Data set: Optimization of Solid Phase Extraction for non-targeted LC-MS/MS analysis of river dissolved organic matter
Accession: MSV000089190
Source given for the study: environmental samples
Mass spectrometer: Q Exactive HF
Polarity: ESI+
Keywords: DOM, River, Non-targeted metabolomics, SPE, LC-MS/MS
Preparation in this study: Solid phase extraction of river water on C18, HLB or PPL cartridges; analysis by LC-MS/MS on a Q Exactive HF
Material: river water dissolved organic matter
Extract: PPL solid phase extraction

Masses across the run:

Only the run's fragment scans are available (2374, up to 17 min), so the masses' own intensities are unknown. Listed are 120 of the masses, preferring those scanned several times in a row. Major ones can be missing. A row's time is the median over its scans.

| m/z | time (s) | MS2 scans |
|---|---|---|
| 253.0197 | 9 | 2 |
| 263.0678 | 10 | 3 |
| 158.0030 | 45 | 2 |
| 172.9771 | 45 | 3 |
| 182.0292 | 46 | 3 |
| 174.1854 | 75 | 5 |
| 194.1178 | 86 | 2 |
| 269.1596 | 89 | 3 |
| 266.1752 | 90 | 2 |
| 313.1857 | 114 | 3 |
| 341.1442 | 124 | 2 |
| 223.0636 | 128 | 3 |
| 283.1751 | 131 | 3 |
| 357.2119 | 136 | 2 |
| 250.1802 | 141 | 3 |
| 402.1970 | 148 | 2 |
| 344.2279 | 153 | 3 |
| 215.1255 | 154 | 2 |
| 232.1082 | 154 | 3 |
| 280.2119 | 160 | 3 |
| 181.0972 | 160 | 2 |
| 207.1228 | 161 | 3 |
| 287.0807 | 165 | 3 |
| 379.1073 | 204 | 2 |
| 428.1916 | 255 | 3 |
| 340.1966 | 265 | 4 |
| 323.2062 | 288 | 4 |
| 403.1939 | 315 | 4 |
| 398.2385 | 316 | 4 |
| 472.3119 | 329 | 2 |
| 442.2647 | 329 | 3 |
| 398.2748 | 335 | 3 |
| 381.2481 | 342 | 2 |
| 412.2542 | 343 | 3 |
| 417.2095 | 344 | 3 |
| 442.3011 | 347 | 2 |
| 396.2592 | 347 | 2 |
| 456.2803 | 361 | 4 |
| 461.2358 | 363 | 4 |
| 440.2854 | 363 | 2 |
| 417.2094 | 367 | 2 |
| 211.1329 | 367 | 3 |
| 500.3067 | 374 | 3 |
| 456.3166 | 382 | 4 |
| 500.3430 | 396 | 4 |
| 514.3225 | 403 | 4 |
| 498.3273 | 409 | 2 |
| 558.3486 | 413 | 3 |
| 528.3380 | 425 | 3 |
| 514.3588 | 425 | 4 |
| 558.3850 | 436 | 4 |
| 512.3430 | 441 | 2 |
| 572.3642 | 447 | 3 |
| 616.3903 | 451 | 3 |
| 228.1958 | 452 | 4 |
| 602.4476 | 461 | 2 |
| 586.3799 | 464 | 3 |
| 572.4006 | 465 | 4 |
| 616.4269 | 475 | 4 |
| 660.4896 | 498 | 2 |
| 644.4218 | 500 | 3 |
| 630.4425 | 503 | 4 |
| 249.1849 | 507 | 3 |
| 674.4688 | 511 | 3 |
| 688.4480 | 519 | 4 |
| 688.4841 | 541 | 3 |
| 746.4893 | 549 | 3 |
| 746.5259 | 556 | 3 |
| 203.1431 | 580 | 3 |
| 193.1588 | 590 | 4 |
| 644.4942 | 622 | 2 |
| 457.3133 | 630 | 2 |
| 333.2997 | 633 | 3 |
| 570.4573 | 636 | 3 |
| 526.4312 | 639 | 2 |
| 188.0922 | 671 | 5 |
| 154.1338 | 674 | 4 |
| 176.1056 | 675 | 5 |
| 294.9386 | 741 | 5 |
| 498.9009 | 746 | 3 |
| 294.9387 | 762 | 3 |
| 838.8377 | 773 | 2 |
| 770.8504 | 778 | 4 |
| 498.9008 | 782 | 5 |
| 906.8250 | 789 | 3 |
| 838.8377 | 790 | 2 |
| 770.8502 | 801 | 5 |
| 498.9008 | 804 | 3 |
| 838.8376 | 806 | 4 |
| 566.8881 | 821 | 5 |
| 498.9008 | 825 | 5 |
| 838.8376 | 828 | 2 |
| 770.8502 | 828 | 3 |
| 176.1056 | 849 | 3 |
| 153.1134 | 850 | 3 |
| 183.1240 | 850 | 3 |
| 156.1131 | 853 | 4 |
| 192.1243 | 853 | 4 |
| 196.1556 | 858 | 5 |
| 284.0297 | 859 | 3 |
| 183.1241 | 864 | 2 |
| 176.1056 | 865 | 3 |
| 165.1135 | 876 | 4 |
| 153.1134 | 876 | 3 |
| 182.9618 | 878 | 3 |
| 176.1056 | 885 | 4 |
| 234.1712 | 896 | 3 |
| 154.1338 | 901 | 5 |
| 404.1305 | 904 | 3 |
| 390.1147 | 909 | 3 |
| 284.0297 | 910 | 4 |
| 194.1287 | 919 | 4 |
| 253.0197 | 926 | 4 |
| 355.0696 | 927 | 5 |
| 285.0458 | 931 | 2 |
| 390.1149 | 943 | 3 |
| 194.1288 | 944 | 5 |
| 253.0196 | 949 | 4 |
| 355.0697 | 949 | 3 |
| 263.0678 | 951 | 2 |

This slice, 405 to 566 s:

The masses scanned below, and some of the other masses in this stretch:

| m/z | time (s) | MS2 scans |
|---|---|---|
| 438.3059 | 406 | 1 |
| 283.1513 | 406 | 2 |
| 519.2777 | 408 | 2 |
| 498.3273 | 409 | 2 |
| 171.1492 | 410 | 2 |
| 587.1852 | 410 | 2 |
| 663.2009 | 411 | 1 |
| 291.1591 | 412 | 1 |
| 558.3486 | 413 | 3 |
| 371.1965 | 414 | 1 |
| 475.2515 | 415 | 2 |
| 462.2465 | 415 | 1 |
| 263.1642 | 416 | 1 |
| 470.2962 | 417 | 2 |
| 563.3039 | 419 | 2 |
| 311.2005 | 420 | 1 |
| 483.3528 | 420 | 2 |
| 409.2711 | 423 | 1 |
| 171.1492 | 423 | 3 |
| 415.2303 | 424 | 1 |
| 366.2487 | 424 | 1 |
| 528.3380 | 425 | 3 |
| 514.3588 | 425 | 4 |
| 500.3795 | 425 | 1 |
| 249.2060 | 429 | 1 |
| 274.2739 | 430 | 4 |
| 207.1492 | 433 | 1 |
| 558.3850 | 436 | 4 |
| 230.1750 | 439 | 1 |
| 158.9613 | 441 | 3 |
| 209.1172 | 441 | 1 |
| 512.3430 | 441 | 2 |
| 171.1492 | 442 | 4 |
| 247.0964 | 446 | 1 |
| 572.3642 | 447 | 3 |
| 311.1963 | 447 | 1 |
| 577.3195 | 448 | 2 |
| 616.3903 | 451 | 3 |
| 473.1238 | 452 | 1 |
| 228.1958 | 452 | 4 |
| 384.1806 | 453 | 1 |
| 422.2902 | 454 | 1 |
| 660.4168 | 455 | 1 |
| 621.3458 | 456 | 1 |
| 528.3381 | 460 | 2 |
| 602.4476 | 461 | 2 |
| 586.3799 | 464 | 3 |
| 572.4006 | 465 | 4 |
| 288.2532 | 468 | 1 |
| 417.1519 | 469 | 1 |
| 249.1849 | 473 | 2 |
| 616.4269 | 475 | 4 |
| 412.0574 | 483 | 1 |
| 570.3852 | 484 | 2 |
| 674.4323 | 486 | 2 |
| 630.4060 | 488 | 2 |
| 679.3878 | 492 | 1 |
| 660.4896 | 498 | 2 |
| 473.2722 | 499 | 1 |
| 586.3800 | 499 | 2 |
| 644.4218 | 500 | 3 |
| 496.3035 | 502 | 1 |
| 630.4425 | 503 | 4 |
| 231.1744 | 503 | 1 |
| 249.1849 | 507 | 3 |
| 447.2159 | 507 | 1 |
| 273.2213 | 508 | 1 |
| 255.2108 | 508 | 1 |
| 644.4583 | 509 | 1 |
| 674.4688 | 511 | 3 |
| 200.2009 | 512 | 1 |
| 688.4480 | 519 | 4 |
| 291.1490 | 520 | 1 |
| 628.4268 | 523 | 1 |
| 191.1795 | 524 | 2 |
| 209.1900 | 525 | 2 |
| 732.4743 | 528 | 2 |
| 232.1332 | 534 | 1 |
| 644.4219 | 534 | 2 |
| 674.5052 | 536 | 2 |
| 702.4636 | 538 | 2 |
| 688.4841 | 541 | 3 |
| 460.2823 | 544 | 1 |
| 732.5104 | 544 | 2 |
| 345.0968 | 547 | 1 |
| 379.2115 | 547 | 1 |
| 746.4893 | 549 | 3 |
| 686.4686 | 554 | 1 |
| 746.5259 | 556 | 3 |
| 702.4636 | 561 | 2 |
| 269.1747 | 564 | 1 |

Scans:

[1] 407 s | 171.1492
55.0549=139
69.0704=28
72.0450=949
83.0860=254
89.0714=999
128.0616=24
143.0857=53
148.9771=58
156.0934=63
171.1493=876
Likely formula C9H18N2O ([M+H]+, ion C9H19N2O+).
Peak assignments: 55.0549 = C4H7+ (C5H12N2O lost); 72.0450 = C3H6NO+ (C6H13N lost); 83.0860 = C6H11+ (C3H8N2O lost); 89.0714 = C3H9N2O+ (C6H10 lost); 171.1493 = C9H19N2O+ (precursor)
Candidates for C9H18N2O [M+H]+, with the chance of each: 0.24 3-Cyclohexyl-1,1-dimethylurea, CN(C)C(=O)NC1CCCCC1; 0.76 not listed

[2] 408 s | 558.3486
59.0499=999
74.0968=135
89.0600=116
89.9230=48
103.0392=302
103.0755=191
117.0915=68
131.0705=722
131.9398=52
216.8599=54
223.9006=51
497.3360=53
Likely formula C25H48O12 ([M+NH4]+, ion C25H52NO12+).
Peak assignments: 59.0499 = C3H7O+; 89.0600 = C4H9O2+; 103.0392 = C4H7O3+; 103.0755 = C5H11O2+; 117.0915 = C6H13O2+; 131.0705 = C6H11O3+
Candidates for C25H48O12 [M+NH4]+, with the chance of each: 0.06 CCOC(=O)CCOCCOCCOCCOCCOCCOCCOCCOCC(=O)OC(C)(C)C; 0.05 CCOC(=O)COCCOCCOCCOCCOCCOCCOCCOCCC(=O)OC(C)(C)C (in silico); 0.89 not listed

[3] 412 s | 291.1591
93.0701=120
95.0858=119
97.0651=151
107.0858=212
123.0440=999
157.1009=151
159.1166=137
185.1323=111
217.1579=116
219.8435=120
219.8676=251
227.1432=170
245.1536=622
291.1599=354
Likely formula C17H22O4 ([M+H]+, ion C17H23O4+).
Peak assignments: 93.0701 = C7H9+ (C10H14O4 lost); 95.0858 = C7H11+ (C10H12O4 lost); 97.0651 = C6H9O+ (C11H14O3 lost); 107.0858 = C8H11+ (C9H12O4 lost); 123.0440 = C7H7O2+ (C10H16O2 lost); 157.1009 = C12H13+ (C5H10O4 lost); 159.1166 = C12H15+ (C5H8O4 lost); 185.1323 = C14H17+ (C3H6O4 lost); 227.1432 = C16H19O+ (CH2O2 + H2O lost); 245.1536 = C16H21O2+ (CH2O2 lost); 291.1599 = C17H23O4+ (precursor)
Candidates for C17H22O4 [M+H]+, with the chance of each: 0.10 CC1(C(=O)O)CCCC2(C)C3CCC(=O)C=C3C(=O)CC12; 0.90 not listed

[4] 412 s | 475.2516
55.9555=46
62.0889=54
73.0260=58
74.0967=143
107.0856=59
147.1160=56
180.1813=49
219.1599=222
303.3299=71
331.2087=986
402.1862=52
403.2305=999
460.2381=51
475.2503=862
Tentative composition C21H40NaO10+.
Peak assignments: 107.0856 = C8H11+; 219.1599 = C11H23O4+; 331.2087 = C15H32NaO6+ (C6H8O4 lost); 403.2305 = C18H36NaO8+ (C3H4O2 lost); 475.2503 = C21H40NaO10+ (precursor)

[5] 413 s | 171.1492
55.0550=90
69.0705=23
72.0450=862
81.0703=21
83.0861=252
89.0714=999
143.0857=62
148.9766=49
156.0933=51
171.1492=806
Likely formula C9H18N2O ([M+H]+, ion C9H19N2O+).
Peak assignments: 55.0550 = C4H7+ (C5H12N2O lost); 72.0450 = C3H6NO+ (C6H13N lost); 83.0861 = C6H11+ (C3H8N2O lost); 89.0714 = C3H9N2O+ (C6H10 lost); 171.1492 = C9H19N2O+ (precursor)
Candidates for C9H18N2O [M+H]+, with the chance of each: 0.24 3-Cyclohexyl-1,1-dimethylurea, CN(C)C(=O)NC1CCCCC1; 0.76 not listed

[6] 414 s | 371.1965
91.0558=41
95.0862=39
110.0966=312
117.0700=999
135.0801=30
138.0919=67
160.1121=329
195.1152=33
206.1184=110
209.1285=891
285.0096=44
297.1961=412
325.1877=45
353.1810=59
Composition C21H27N2O4+; not identified further.
Peak assignments: 110.0966 = C7H12N+; 117.0700 = C9H9+; 138.0919 = C8H12NO+; 160.1121 = C11H14N+; 206.1184 = C12H16NO2+ (C9H11NO2 lost); 209.1285 = C11H17N2O2+ (C10H10O2 lost); 297.1961 = C19H25N2O+ (C2H2O3 lost)

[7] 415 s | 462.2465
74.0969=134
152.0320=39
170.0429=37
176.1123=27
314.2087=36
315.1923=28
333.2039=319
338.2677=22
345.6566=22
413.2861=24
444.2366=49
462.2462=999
Likely formula C23H37NO7 ([M+Na]+, ion C23H37NNaO7+).
Peak assignments: 74.0969 = C4H12N+; 152.0320 = C5H7NNaO3+; 170.0429 = C5H9NNaO4+; 314.2087 = C18H29NNaO2+ (C5H8O5 lost); 333.2039 = C18H30NaO4+ (C5H7NO3 lost); 444.2366 = C23H35NNaO6+ (H2O lost); 462.2462 = C23H37NNaO7+ (precursor)

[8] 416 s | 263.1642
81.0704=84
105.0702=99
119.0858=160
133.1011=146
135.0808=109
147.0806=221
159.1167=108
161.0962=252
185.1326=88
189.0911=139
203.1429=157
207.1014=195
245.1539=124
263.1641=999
Composition C16H23O3+; not identified further.
Peak assignments: 81.0704 = C6H9+ (C10H14O3 lost); 105.0702 = C8H9+ (C8H14O3 lost); 119.0858 = C9H11+ (C7H12O3 lost); 133.1011 = C10H13+ (C6H10O3 lost); 135.0808 = C9H11O+ (C7H12O2 lost); 147.0806 = C10H11O+ (C6H12O2 lost); 159.1167 = C12H15+ (C4H8O3 lost); 161.0962 = C11H13O+ (C5H10O2 lost); 185.1326 = C14H17+ (C2H6O3 lost); 189.0911 = C12H13O2+ (C4H10O lost); 203.1429 = C14H19O+ (C2H4O2 lost); 207.1014 = C12H15O3+ (C4H8 lost); 245.1539 = C16H21O2+ (H2O lost); 263.1641 = C16H23O3+ (precursor)

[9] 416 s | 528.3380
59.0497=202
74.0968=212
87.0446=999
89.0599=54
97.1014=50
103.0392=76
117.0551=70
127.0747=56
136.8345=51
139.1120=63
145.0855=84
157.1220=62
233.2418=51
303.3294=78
Tentative composition C24H50NO11+.
Peak assignments: 59.0497 = C3H7O+; 87.0446 = C4H7O2+; 89.0599 = C4H9O2+; 97.1014 = C7H13+; 103.0392 = C4H7O3+; 117.0551 = C5H9O3+; 127.0747 = C7H11O2+; 139.1120 = C9H15O+; 145.0855 = C7H13O3+; 157.1220 = C9H17O2+

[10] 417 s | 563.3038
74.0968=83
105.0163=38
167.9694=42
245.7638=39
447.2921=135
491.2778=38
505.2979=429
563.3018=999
Likely formula C25H48O12 ([M+Na]+, ion C25H48NaO12+). Another ion of the same compound would help confirm this.
Peak assignments: 447.2921 = C21H44NaO8+ (C4H4O4 lost); 505.2979 = C23H46NaO10+ (C2H2O2 lost); 563.3018 = C25H48NaO12+ (precursor)

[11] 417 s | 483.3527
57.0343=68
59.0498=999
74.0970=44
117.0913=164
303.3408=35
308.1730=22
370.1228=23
[M+H]+ of C24H50O9; probably PPG (8), CC(O)COC(C)COC(C)COC(C)COC(C)COC(C)COC(C)COC(C)CO or a near isomer.
Peak assignments: 57.0343 = C3H5O+; 59.0498 = C3H7O+; 117.0913 = C6H13O2+
Candidates for C24H50O9 [M+H]+, with the chance of each: 0.43 PPG (8), CC(O)COC(C)COC(C)COC(C)COC(C)COC(C)COC(C)COC(C)CO; 0.06 CC(O)COC(C)COC(C)COC(C)COCC(C)OCC(C)OCC(C)OCC(C)O; 0.51 not listed

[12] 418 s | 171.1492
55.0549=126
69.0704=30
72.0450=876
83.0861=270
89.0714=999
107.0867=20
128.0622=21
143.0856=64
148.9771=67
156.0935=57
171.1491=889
Likely formula C9H18N2O ([M+H]+, ion C9H19N2O+).
Peak assignments: 55.0549 = C4H7+ (C5H12N2O lost); 72.0450 = C3H6NO+ (C6H13N lost); 83.0861 = C6H11+ (C3H8N2O lost); 89.0714 = C3H9N2O+ (C6H10 lost); 171.1491 = C9H19N2O+ (precursor)
Candidates for C9H18N2O [M+H]+, with the chance of each: 0.24 3-Cyclohexyl-1,1-dimethylurea, CN(C)C(=O)NC1CCCCC1; 0.76 not listed

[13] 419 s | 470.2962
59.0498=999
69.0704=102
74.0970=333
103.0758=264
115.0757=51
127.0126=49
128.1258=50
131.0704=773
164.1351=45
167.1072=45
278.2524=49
Tentative composition C21H44NO10+.
Peak assignments: 59.0498 = C3H7O+; 69.0704 = C5H9+; 103.0758 = C5H11O2+; 115.0757 = C6H11O2+; 131.0704 = C6H11O3+; 167.1072 = C10H15O2+

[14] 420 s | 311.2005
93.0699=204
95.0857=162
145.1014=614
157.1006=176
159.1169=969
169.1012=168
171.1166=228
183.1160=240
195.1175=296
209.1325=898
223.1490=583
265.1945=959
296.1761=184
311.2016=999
Composition C21H27O2+; not identified further.
Peak assignments: 93.0699 = C7H9+; 95.0857 = C7H11+; 145.1014 = C11H13+ (C10H14O2 lost); 157.1006 = C12H13+ (C9H14O2 lost); 159.1169 = C12H15+ (C9H12O2 lost); 169.1012 = C13H13+ (C8H14O2 lost); 171.1166 = C13H15+ (C8H12O2 lost); 195.1175 = C15H15+ (C6H12O2 lost); 209.1325 = C16H17+ (C5H10O2 lost); 223.1490 = C17H19+ (C4H8O2 lost); 265.1945 = C20H25+ (CH2O2 lost); 311.2016 = C21H27O2+ (precursor)

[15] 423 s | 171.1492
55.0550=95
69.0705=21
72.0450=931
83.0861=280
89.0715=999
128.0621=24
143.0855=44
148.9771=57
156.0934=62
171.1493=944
Likely formula C9H18N2O ([M+H]+, ion C9H19N2O+).
Peak assignments: 55.0550 = C4H7+ (C5H12N2O lost); 72.0450 = C3H6NO+ (C6H13N lost); 83.0861 = C6H11+ (C3H8N2O lost); 89.0715 = C3H9N2O+ (C6H10 lost); 171.1493 = C9H19N2O+ (precursor)
Candidates for C9H18N2O [M+H]+, with the chance of each: 0.24 3-Cyclohexyl-1,1-dimethylurea, CN(C)C(=O)NC1CCCCC1; 0.76 not listed

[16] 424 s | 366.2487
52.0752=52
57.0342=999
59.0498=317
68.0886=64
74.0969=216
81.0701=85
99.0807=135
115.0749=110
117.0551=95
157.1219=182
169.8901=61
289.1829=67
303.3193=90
Composition C17H36NO7+; not identified further.
Peak assignments: 57.0342 = C3H5O+; 59.0498 = C3H7O+; 81.0701 = C6H9+; 99.0807 = C6H11O+; 115.0749 = C6H11O2+; 117.0551 = C5H9O3+; 157.1219 = C9H17O2+

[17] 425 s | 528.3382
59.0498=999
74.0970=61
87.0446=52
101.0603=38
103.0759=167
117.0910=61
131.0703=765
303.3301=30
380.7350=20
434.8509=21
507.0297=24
Likely formula C24H46O11 ([M+NH4]+, ion C24H50NO11+).
Peak assignments: 59.0498 = C3H7O+; 87.0446 = C4H7O2+; 103.0759 = C5H11O2+; 117.0910 = C6H13O2+; 131.0703 = C6H11O3+

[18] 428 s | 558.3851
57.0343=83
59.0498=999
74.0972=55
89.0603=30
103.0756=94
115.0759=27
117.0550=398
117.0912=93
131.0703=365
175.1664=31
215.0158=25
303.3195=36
Likely formula C26H52O11 ([M+NH4]+, ion C26H56NO11+).
Peak assignments: 57.0343 = C3H5O+; 59.0498 = C3H7O+; 103.0756 = C5H11O2+; 117.0550 = C5H9O3+; 117.0912 = C6H13O2+; 131.0703 = C6H11O3+
Candidates for C26H52O11 [M+NH4]+, with the chance of each: 0.11 CC(O)COC(C)COC(C)COC(C)COC(C)COC(C)COC(C)COC(C)COCC(=O)O (in silico); 0.03 CC(CO)OCC(C)OCC(C)OCC(C)OCC(C)OCC(C)OCC(C)OCC(C)OCC(=O)O (in silico); 0.86 not listed

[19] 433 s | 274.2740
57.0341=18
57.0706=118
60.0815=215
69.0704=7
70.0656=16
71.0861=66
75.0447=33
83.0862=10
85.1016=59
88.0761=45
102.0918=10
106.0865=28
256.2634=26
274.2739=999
Composition C16H36NO2+; not identified further.
Peak assignments: 57.0341 = C3H5O+; 57.0706 = C4H9+; 60.0815 = C3H10N+; 70.0656 = C4H8N+; 71.0861 = C5H11+; 75.0447 = C3H7O2+ (C13H29N lost); 83.0862 = C6H11+; 85.1016 = C6H13+ (C10H23NO2 lost); 88.0761 = C4H10NO+ (C12H26O lost); 102.0918 = C5H12NO+ (C11H24O lost); 106.0865 = C4H12NO2+ (C12H24 lost); 256.2634 = C16H34NO+ (H2O lost); 274.2739 = C16H36NO2+ (precursor)

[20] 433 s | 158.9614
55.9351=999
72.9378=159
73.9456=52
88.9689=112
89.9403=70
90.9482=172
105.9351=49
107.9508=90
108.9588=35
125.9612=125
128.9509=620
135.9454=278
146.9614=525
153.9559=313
Reads as salt cluster ion.

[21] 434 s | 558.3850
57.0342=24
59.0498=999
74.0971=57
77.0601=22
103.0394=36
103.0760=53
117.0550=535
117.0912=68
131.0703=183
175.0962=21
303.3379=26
Likely formula C26H52O11 ([M+NH4]+, ion C26H56NO11+).
Peak assignments: 59.0498 = C3H7O+; 103.0760 = C5H11O2+; 117.0550 = C5H9O3+; 117.0912 = C6H13O2+; 131.0703 = C6H11O3+
Candidates for C26H52O11 [M+NH4]+, with the chance of each: 0.11 CC(O)COC(C)COC(C)COC(C)COC(C)COC(C)COC(C)COC(C)COCC(=O)O (in silico); 0.03 CC(CO)OCC(C)OCC(C)OCC(C)OCC(C)OCC(C)OCC(C)OCC(C)OCC(=O)O (in silico); 0.86 not listed

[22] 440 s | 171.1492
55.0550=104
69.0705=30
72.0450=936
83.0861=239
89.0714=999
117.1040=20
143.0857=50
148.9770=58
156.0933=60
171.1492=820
Likely formula C9H18N2O ([M+H]+, ion C9H19N2O+).
Peak assignments: 55.0550 = C4H7+ (C5H12N2O lost); 72.0450 = C3H6NO+ (C6H13N lost); 83.0861 = C6H11+ (C3H8N2O lost); 89.0714 = C3H9N2O+ (C6H10 lost); 171.1492 = C9H19N2O+ (precursor)
Candidates for C9H18N2O [M+H]+, with the chance of each: 0.24 3-Cyclohexyl-1,1-dimethylurea, CN(C)C(=O)NC1CCCCC1; 0.76 not listed

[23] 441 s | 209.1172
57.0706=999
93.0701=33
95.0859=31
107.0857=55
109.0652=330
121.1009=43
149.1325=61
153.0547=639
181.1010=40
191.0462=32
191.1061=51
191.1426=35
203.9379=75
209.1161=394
Likely formula C12H16O3 ([M+H]+, ion C12H17O3+). Likely class: Benzene and substituted derivatives.
Peak assignments: 57.0706 = C4H9+ (C8H8O3 lost); 107.0857 = C8H11+ (C4H6O3 lost); 109.0652 = C7H9O+ (C5H8O2 lost); 121.1009 = C9H13+ (C3H4O3 lost); 153.0547 = C8H9O3+ (C4H8 lost); 191.1061 = C12H15O2+ (H2O lost); 209.1161 = C12H17O3+ (precursor)

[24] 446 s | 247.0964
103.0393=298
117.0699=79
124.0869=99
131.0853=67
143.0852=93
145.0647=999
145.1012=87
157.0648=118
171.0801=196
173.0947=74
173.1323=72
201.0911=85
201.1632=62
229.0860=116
Likely formula C14H14O4 ([M+H]+, ion C14H15O4+).
Peak assignments: 103.0393 = C4H7O3+ (C10H8O lost); 117.0699 = C9H9+ (C5H6O4 lost); 131.0853 = C10H11+ (C4H4O4 lost); 143.0852 = C11H11+ (C3H4O4 lost); 145.0647 = C10H9O+ (C4H6O3 lost); 145.1012 = C11H13+ (C3H2O4 lost); 157.0648 = C11H9O+ (C3H6O3 lost); 171.0801 = C12H11O+ (C2H4O3 lost); 201.0911 = C13H13O2+ (CH2O2 lost); 229.0860 = C14H13O3+ (H2O lost)
Candidates for C14H14O4 [M+H]+, with the chance of each: 0.29 2-(2-naphthalen-2-yloxyethoxy)acetic acid, O=C(O)COCCOc1ccc2ccccc2c1; 0.04 O=C(CO)OCCOc1ccc2ccccc2c1 (in silico); 0.67 not listed

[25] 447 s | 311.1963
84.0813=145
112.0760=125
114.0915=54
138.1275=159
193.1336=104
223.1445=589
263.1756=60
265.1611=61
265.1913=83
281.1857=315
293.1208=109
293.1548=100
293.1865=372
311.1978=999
Likely formula C16H26N2O4 ([M+H]+, ion C16H27N2O4+).
Peak assignments: 84.0813 = C5H10N+; 112.0760 = C6H10NO+ (C10H17NO3 lost); 114.0915 = C6H12NO+ (C10H15NO3 lost); 138.1275 = C9H16N+ (C7H11NO4 lost); 193.1336 = C11H17N2O+ (C5H10O3 lost); 223.1445 = C12H19N2O2+ (C4H8O2 lost); 263.1756 = C15H23N2O2+ (CH4O2 lost); 265.1913 = C15H25N2O2+ (CH2O2 lost); 281.1857 = C15H25N2O3+ (CH2O lost); 293.1865 = C16H25N2O3+ (H2O lost); 311.1978 = C16H27N2O4+ (precursor)
Candidates for C16H26N2O4 [M+H]+, with the chance of each: 0.32 CC(C)CC1C(=O)N2CCCC2C2(O)OC(C(C)C)C(=O)N12; 0.04 CC(C)(O)C1COC(C2(C3=NC(C(C)(C)O)CO3)CCC2)=N1; 0.03 CCCC(C)C1(CC)C(=O)N(CC2CO2)C(=O)N1CC1CO1; 0.61 not listed

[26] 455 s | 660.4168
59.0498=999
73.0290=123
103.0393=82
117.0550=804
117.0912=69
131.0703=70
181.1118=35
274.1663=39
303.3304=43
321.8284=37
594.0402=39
Likely formula C30H58O14 ([M+NH4]+, ion C30H62NO14+).
Peak assignments: 59.0498 = C3H7O+; 73.0290 = C3H5O2+; 103.0393 = C4H7O3+; 117.0550 = C5H9O3+; 117.0912 = C6H13O2+; 131.0703 = C6H11O3+
Candidates for C30H58O14 [M+NH4]+, with the chance of each: 0.28 CCOC(=O)CCOCCOCCOCCOCCOCCOCCOCCOCCOCCOCCC(=O)OC(C)(C)C; 0.06 CCOC(=O)CCOCCOCCOCCOCCOCCOCCOCCOCCOCCOCCOC1CCCCO1; 0.05 CC(C)(C)OC(=O)COCCOCCOCCOCCOCCOCCOCCOCCOCCOCC(=O)OC(C)(C)C; 0.61 not listed

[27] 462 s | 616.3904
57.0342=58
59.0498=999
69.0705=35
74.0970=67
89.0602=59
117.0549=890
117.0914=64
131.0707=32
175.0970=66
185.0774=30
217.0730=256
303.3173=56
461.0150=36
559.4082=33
Composition C28H58NO13+; not identified further.
Peak assignments: 57.0342 = C3H5O+; 59.0498 = C3H7O+; 89.0602 = C4H9O2+; 117.0549 = C5H9O3+; 117.0914 = C6H13O2+; 175.0970 = C8H15O4+; 217.0730 = C12H11NO3+•

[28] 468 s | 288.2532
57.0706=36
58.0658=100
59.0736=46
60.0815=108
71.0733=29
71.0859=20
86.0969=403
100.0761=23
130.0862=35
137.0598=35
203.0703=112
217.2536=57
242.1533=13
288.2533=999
Composition C16H34NO3+; not identified further.
Peak assignments: 57.0706 = C4H9+; 58.0658 = C3H8N+; 60.0815 = C3H10N+; 71.0859 = C5H11+; 86.0969 = C5H12N+; 100.0761 = C5H10NO+ (C11H24O2 lost); 130.0862 = C6H12NO2+ (C10H22O lost); 288.2533 = C16H34NO3+ (precursor)

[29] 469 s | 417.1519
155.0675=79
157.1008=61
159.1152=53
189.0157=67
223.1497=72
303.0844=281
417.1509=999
Likely formula C20H26O8 ([M+Na]+, ion C20H26NaO8+).
Peak assignments: 155.0675 = C6H12NaO3+; 157.1008 = C12H13+; 189.0157 = C8H6NaO4+; 303.0844 = C14H16NaO6+ (C6H10O2 lost); 417.1509 = C20H26NaO8+ (precursor)
Candidates for C20H26O8 [M+Na]+, with the chance of each: 0.23 6-[2-(5-carboxypentoxycarbonyl)benzoyl]oxyhexanoic acid, O=C(O)CCCCCOC(=O)c1ccccc1C(=O)OCCCCCC(=O)O; 0.03 bis(2-hydroxyhexanoyl) benzene-1,2-dicarboxylate, CCCCC(O)C(=O)OC(=O)c1ccccc1C(=O)OC(=O)C(O)CCCC; 0.03 CC(C)(C)C(OC(=O)c1ccccc1C(=O)OC(C(=O)O)C(C)(C)C)C(=O)O; 0.71 not listed

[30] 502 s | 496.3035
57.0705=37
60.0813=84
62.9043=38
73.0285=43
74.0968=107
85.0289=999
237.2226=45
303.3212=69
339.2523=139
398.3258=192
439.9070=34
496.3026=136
Composition C23H47NO8P+; not identified further.
Peak assignments: 60.0813 = C3H10N+; 73.0285 = C3H5O2+; 74.0968 = C4H12N+; 85.0289 = C4H5O2+; 398.3258 = C23H44NO4+ (H3PO4 lost); 496.3026 = C23H47NO8P+ (precursor)

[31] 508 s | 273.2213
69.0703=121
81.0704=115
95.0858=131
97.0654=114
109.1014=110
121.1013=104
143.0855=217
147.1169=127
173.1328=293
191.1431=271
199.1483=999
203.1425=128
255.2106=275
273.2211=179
Composition C19H29O+; not identified further.
Peak assignments: 69.0703 = C5H9+; 81.0704 = C6H9+ (C13H20O lost); 95.0858 = C7H11+ (C12H18O lost); 97.0654 = C6H9O+ (C13H20 lost); 109.1014 = C8H13+ (C11H16O lost); 121.1013 = C9H13+ (C10H16O lost); 143.0855 = C11H11+ (C8H18O lost); 147.1169 = C11H15+ (C8H14O lost); 173.1328 = C13H17+ (C6H12O lost); 191.1431 = C13H19O+ (C6H10 lost); 199.1483 = C15H19+ (C4H10O lost); 203.1425 = C14H19O+ (C5H10 lost); 255.2106 = C19H27+ (H2O lost); 273.2211 = C19H29O+ (precursor)

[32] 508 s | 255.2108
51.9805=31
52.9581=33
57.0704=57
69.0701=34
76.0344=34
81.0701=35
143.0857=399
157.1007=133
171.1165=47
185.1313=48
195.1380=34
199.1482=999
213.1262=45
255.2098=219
Composition C19H27+; not identified further.
Peak assignments: 57.0704 = C4H9+ (C15H18 lost); 143.0857 = C11H11+ (C8H16 lost); 157.1007 = C12H13+ (C7H14 lost); 171.1165 = C13H15+ (C6H12 lost); 199.1482 = C15H19+ (C4H8 lost); 255.2098 = C19H27+ (precursor)
Candidates, with the chance of each: 0.17 CC(C)c1ccc2c(c1)C(O)C1C(C)(C)CCCC21C as [M+H-H2O]+; 0.08 4,5,5,8,8-pentamethyl-1,2,3,4,6,7-hexahydroanthracen-1-ol, CC1CCC(O)c2cc3c(cc21)C(C)(C)CCC3(C)C as [M+H-H2O]+; 0.03 1,1,4a-trimethyl-7-propan-2-yl-3,4-dihydro-2H-fluorene, CC(C)c1ccc2c(c1)C=C1C(C)(C)CCCC12C as [M+H]+; 0.72 not listed

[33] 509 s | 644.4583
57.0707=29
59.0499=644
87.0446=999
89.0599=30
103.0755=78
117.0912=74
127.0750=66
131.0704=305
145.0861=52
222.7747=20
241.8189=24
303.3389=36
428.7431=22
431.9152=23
Tentative composition C31H66NO12+.
Peak assignments: 59.0499 = C3H7O+; 87.0446 = C4H7O2+; 103.0755 = C5H11O2+; 117.0912 = C6H13O2+; 127.0750 = C7H11O2+; 131.0704 = C6H11O3+; 145.0861 = C7H13O3+

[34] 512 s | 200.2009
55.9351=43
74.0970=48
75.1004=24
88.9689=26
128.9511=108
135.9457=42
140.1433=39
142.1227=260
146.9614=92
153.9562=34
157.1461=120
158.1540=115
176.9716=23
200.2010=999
Likely formula C12H25NO ([M+H]+, ion C12H26NO+).
Peak assignments: 74.0970 = C4H12N+ (C8H14O lost); 140.1433 = C9H18N+ (C3H8O lost); 142.1227 = C8H16NO+ (C4H10 lost); 158.1540 = C9H20NO+ (C3H6 lost); 200.2010 = C12H26NO+ (precursor)

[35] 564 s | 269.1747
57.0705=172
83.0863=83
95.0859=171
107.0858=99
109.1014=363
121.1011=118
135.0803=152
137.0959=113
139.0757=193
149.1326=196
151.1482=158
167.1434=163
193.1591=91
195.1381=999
Likely formula C15H24O4 ([M+H]+, ion C15H25O4+).
Peak assignments: 57.0705 = C4H9+; 83.0863 = C6H11+ (C9H14O4 lost); 95.0859 = C7H11+ (C8H14O4 lost); 107.0858 = C8H11+ (C7H14O4 lost); 109.1014 = C8H13+ (C7H12O4 lost); 121.1011 = C9H13+ (C6H12O4 lost); 135.0803 = C9H11O+ (C6H14O3 lost); 137.0959 = C9H13O+ (C6H12O3 lost); 139.0757 = C8H11O2+ (C7H14O2 lost); 149.1326 = C11H17+ (C4H8O4 lost); 151.1482 = C11H19+ (C4H6O4 lost); 167.1434 = C11H19O+ (C4H6O3 lost); 193.1591 = C13H21O+ (C2H4O3 lost); 195.1381 = C12H19O2+ (C3H6O2 lost)

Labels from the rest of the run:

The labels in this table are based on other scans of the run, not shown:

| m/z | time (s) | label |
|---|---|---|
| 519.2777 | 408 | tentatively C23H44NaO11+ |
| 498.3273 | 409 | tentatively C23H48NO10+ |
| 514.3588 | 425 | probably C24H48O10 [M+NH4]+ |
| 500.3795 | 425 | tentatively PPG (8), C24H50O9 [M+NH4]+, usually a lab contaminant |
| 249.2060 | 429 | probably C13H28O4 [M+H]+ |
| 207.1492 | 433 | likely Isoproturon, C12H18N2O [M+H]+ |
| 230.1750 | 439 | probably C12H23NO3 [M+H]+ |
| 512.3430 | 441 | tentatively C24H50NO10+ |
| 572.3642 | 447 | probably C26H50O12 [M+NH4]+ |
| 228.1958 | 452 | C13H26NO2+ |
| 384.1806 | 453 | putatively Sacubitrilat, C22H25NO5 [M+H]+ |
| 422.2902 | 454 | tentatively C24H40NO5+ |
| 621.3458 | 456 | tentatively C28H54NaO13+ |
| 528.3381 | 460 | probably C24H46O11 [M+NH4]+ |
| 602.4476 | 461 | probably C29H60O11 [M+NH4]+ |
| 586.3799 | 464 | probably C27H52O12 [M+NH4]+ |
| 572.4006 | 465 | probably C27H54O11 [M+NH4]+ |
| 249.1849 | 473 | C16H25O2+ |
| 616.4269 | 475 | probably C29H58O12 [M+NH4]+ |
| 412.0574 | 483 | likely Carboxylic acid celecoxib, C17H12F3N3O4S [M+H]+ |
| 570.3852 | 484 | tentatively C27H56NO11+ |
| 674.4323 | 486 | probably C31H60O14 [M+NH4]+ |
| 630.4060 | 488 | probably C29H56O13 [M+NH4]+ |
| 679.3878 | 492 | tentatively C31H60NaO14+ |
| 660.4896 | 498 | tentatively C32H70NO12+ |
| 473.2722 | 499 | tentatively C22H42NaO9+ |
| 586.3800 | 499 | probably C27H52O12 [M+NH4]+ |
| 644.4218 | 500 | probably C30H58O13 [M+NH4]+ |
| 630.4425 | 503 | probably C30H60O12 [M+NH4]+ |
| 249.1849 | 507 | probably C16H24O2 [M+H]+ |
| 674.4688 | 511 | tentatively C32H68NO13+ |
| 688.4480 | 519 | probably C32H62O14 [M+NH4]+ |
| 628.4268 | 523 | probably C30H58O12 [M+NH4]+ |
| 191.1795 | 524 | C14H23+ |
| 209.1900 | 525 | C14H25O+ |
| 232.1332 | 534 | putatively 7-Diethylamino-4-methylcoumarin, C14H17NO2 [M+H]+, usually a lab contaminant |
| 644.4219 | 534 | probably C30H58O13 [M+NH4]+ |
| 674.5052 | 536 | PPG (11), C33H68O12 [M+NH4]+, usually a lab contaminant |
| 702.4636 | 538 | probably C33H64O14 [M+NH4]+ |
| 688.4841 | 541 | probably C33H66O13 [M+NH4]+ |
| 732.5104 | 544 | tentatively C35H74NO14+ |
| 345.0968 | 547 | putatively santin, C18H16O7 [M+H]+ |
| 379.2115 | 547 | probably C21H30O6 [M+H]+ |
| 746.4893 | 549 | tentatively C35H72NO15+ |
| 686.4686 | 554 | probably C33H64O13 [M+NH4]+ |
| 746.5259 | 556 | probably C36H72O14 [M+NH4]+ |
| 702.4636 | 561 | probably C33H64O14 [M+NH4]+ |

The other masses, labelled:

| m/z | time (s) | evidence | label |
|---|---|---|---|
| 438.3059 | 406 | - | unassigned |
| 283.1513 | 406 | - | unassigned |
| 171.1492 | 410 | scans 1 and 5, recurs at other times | probably C9H18N2O [M+H]+ (perhaps background, or a peak's tail) |
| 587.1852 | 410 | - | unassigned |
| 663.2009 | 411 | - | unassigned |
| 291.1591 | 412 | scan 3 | probably C17H22O4 [M+H]+ |
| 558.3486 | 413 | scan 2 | probably C25H48O12 [M+NH4]+ |
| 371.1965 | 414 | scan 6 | C21H27N2O4+ |
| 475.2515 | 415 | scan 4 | tentatively C21H40NaO10+ |
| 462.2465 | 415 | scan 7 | probably C23H37NO7 [M+Na]+ |
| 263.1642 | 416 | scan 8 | C16H23O3+ |
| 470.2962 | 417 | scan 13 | tentatively C21H44NO10+ |
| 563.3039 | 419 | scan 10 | probably C25H48O12 [M+Na]+ |
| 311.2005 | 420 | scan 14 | C21H27O2+ |
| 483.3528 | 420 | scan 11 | likely PPG (8) or an isomer, C24H50O9 [M+H]+, usually a lab contaminant |
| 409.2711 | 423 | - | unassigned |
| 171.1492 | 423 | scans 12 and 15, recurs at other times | probably C9H18N2O [M+H]+ (perhaps background, or a peak's tail) |
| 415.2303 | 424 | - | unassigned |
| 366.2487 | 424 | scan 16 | C17H36NO7+ |
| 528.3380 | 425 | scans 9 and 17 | probably C24H46O11 [M+NH4]+ |
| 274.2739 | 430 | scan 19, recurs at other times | C16H36NO2+ (perhaps background, or a peak's tail) |
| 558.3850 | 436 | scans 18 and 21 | probably C26H52O11 [M+NH4]+ |
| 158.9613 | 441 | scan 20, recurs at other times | probably a salt cluster ion (perhaps background, or a peak's tail) |
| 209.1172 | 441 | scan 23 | probably C12H16O3 [M+H]+ |
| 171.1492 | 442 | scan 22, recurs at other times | probably C9H18N2O [M+H]+ (perhaps background, or a peak's tail) |
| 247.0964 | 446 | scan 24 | probably C14H14O4 [M+H]+ |
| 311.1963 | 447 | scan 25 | probably C16H26N2O4 [M+H]+ |
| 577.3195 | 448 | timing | probably [M+Na]+ of the molecule that gives 572.3642 (C26H50O12) |
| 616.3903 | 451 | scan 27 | C28H58NO13+ |
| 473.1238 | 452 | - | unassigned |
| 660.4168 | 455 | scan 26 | probably C30H58O14 [M+NH4]+ |
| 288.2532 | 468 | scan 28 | C16H34NO3+ |
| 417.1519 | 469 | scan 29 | probably C20H26O8 [M+Na]+ |
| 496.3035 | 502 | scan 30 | C23H47NO8P+ |
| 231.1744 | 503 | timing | probably [M+H-H2O]+ of the molecule that gives 249.1849 (C16H24O2) |
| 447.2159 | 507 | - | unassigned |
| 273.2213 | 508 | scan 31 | C19H29O+ |
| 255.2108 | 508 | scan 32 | C19H27+ |
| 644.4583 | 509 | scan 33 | tentatively C31H66NO12+ |
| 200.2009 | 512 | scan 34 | probably C12H25NO [M+H]+ |
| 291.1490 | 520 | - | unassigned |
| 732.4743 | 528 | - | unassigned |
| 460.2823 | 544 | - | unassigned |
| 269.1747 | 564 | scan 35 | probably C15H24O4 [M+H]+ |

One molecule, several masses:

- At 447 s, 2 masses probably come from one molecule, C26H50O12: 572.3642 [M+NH4]+ and 577.3195 [M+Na]+.
- At 507 s, 2 masses probably come from one molecule, C16H24O2: 249.1849 [M+H]+ and 231.1744 [M+H-H2O]+.